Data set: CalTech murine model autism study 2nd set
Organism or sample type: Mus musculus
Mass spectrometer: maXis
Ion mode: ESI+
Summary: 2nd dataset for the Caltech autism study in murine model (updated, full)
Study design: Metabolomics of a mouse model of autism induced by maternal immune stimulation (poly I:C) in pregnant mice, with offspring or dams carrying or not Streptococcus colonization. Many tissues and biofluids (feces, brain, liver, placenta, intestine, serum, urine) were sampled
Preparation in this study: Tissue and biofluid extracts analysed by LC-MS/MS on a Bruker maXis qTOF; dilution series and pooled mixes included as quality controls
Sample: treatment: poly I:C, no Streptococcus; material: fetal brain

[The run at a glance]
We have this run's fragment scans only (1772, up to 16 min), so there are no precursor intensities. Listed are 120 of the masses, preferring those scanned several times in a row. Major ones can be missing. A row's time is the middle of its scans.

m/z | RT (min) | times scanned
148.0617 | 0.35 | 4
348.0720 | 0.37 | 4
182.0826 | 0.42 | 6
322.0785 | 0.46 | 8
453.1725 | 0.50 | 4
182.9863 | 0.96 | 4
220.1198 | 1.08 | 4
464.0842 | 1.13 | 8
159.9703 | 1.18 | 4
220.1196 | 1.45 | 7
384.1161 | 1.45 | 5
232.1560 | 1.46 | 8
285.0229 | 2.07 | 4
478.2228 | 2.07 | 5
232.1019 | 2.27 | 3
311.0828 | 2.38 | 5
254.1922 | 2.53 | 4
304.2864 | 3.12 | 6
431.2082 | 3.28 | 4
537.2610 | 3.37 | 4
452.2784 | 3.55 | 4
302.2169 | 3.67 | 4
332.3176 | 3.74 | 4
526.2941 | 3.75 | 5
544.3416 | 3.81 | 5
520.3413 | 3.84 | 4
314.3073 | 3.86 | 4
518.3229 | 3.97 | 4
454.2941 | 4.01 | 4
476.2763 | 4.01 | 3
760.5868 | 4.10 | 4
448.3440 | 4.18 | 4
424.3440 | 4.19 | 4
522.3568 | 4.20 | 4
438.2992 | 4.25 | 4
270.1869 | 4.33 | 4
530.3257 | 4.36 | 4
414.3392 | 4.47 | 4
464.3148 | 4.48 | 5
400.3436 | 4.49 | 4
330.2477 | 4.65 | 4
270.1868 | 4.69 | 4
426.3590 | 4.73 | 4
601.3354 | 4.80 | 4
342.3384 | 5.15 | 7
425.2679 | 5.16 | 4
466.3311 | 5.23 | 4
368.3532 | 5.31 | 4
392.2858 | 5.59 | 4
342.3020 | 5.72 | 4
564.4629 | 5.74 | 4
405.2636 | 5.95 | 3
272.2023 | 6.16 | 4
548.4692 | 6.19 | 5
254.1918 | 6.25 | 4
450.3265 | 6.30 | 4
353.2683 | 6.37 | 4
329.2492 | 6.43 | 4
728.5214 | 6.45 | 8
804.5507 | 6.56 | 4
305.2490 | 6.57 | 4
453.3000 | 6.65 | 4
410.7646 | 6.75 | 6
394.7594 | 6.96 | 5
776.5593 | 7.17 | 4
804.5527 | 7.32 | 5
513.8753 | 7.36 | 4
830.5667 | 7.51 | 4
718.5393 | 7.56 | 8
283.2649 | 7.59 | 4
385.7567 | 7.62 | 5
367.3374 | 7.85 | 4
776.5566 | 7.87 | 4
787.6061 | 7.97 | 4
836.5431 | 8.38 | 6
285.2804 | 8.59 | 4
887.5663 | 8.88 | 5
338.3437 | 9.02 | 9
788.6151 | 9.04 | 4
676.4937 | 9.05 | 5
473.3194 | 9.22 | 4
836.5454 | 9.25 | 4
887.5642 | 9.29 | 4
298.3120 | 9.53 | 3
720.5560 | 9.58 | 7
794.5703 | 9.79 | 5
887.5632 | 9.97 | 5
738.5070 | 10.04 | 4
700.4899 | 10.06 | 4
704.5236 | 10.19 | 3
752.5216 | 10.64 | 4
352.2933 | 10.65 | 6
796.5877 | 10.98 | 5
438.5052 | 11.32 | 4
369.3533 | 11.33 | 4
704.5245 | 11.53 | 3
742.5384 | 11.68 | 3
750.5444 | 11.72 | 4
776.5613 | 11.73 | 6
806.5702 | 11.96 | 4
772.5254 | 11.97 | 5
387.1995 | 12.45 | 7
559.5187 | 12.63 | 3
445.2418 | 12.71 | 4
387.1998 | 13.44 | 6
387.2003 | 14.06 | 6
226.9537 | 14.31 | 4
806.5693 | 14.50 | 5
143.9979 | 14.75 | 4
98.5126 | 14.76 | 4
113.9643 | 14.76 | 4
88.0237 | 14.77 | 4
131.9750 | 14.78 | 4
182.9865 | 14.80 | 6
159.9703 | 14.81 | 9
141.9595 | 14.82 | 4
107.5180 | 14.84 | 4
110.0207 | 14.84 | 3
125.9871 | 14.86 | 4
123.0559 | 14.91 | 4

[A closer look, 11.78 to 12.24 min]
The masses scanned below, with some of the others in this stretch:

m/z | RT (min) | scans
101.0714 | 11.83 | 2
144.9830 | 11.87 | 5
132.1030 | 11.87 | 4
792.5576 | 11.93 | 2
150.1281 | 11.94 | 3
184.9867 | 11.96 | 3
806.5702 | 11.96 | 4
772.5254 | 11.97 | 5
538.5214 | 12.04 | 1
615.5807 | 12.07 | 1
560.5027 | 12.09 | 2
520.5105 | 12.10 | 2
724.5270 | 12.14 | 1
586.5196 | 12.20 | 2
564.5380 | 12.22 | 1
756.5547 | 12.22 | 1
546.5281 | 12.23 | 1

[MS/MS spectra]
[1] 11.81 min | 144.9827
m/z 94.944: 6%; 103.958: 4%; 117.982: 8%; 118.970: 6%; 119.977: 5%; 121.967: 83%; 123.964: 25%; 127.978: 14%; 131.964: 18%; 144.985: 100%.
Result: Likely inorganic or metal-containing ion. Confidence 0.80.

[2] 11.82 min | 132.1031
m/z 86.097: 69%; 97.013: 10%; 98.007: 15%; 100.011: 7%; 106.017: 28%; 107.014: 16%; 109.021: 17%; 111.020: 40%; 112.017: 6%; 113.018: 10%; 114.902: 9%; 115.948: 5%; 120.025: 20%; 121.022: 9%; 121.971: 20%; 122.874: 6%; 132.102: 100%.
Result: Best ion formula, uncertain: C6H14NO2+.

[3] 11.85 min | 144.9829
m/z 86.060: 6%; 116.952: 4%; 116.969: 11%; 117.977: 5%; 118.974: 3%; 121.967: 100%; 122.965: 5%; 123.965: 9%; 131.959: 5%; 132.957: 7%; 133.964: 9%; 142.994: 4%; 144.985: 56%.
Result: Likely inorganic or metal-containing ion. Confidence 0.80.

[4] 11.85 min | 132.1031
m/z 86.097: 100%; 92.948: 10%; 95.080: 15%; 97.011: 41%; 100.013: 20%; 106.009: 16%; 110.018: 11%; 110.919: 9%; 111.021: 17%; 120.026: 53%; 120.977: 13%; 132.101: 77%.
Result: Mass differences fit CH2O2 to 86.097. By mass alone: 86.097 C5H12N+. Commonly read as 86.097 (leucine or isoleucine immonium), though other structures fit.

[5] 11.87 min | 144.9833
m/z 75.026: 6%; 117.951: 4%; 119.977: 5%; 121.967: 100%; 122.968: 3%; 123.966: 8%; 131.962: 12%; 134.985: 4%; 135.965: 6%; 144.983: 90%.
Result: Likely inorganic or metal-containing ion. Confidence 0.80.

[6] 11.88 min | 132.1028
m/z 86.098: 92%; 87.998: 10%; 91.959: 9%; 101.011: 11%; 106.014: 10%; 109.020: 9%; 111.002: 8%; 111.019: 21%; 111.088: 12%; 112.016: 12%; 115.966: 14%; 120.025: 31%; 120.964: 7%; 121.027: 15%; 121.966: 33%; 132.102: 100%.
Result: Tentatively Leucine, CC(C)CC(N)C(=O)O or a related isomer (C6H13NO2, [M+H]+).

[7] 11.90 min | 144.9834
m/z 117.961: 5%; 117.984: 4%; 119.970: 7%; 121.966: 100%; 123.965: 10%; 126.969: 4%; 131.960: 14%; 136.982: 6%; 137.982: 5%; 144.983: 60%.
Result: Likely inorganic or metal-containing ion. Confidence 0.80.

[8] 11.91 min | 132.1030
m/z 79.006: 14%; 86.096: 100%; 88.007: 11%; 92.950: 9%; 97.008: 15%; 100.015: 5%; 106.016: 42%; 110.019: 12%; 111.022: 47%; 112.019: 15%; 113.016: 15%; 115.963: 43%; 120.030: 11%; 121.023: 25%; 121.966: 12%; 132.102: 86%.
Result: Tentatively Leucine, CC(C)CC(N)C(=O)O or a related isomer (C6H13NO2, [M+H]+). Much of the strong signal is not assigned to this ion.

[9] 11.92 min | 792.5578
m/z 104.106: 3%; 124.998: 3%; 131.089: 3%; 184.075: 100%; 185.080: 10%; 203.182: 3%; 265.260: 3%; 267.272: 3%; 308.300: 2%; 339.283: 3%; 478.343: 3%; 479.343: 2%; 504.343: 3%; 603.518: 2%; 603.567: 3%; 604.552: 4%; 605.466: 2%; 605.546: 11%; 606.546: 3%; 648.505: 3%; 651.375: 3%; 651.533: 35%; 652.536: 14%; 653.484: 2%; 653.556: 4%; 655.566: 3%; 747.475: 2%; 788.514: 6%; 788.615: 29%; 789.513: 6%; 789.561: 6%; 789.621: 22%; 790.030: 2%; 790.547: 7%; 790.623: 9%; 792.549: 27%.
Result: Ion formula C45H79NO8P+; adduct and structure open. Confidence 0.96. Likely class: Glycerophospholipids.

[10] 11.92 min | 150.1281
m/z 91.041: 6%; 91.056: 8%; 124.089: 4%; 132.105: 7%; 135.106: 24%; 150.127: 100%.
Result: Ion formula C10H16N+; adduct and structure open. Confidence 0.96.
Fragment ions: 91.056 C7H7+ (loss of C3H9N); 150.127 C10H16N+ precursor

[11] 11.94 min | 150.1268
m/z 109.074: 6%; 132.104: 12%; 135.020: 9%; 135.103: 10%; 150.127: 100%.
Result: Ion formula C10H16N+; adduct and structure open. This scan alone may not settle the call.

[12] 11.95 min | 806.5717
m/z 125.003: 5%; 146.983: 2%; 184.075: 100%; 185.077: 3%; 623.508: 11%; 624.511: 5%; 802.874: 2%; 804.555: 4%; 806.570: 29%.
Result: Ion C46H81NO8P+, likely [M+H]+ of C46H80NO8P; structure open. Confidence 0.92. Likely class: Glycerophospholipids.

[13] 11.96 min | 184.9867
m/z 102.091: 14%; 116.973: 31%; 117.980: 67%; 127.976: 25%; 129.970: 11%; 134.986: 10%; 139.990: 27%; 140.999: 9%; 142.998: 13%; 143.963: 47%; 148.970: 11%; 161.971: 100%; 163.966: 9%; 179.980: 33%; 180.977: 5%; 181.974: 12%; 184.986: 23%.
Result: Likely inorganic or metal-containing ion. Confidence 0.80.

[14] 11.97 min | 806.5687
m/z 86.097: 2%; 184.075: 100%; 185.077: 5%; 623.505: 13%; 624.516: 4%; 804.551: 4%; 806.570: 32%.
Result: Level 3: PC 38:6 | C46H80NO8P | [M+H]+.

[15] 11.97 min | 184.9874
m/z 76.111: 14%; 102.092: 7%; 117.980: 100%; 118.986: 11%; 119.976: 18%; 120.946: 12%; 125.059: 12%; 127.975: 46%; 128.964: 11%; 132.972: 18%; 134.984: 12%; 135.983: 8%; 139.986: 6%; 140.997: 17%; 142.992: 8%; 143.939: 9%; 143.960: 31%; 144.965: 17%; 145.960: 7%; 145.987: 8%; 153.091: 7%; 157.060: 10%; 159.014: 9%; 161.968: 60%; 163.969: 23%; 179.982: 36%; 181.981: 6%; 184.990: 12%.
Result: Likely inorganic or metal-containing ion. Confidence 0.80.

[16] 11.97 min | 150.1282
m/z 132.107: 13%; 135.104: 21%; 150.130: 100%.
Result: Ion formula C10H16N+; adduct and structure open. This scan alone may not settle the call. Confidence 0.95.

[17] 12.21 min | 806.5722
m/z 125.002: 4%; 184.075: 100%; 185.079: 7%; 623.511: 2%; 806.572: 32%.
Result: phosphatidylcholine; PC 38:6; C46H80NO8P; [M+H]+.

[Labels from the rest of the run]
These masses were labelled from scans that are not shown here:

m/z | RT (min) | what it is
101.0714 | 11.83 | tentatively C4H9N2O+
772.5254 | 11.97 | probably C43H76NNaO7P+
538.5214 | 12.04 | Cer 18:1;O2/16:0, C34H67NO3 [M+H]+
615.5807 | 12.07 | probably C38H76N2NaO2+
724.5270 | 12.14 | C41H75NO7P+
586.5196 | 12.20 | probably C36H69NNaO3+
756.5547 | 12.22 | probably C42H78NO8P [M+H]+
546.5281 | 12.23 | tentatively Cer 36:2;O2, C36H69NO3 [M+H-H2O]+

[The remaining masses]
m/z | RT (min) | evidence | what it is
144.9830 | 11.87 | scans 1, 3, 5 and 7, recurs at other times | probably an inorganic or metal-containing ion (perhaps background, or a peak's tail)
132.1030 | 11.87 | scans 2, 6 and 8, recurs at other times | tentatively Leucine or an isomer, C6H13NO2 [M+H]+ (perhaps background, or a peak's tail)
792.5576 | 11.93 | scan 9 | C45H79NO8P+
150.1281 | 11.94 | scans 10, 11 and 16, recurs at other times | C10H16N+ (perhaps background, or a peak's tail)
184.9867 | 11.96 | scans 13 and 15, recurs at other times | probably an inorganic or metal-containing ion (perhaps background, or a peak's tail)
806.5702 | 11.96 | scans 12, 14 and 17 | PC 38:6, C46H80NO8P [M+H]+
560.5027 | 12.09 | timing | probably [M+Na]+ of the molecule that gives 538.5214 (Cer 18:1;O2/16:0)
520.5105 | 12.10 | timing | probably [M+H-H2O]+ of the molecule that gives 538.5214 (Cer 18:1;O2/16:0)
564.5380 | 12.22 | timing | probably [M+H]+ of the molecule that gives 546.5281 (tentatively Cer 36:2;O2)

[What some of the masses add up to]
- At 12.04 min, 3 masses probably come from one molecule, Cer 18:1;O2/16:0 (C34H67NO3): 538.5214 [M+H]+, 560.5027 [M+Na]+ and 520.5105 [M+H-H2O]+.
- At 12.23 min, 2 masses probably come from one molecule, tentatively Cer 36:2;O2 (C36H69NO3): 546.5281 [M+H-H2O]+ and 564.5380 [M+H]+.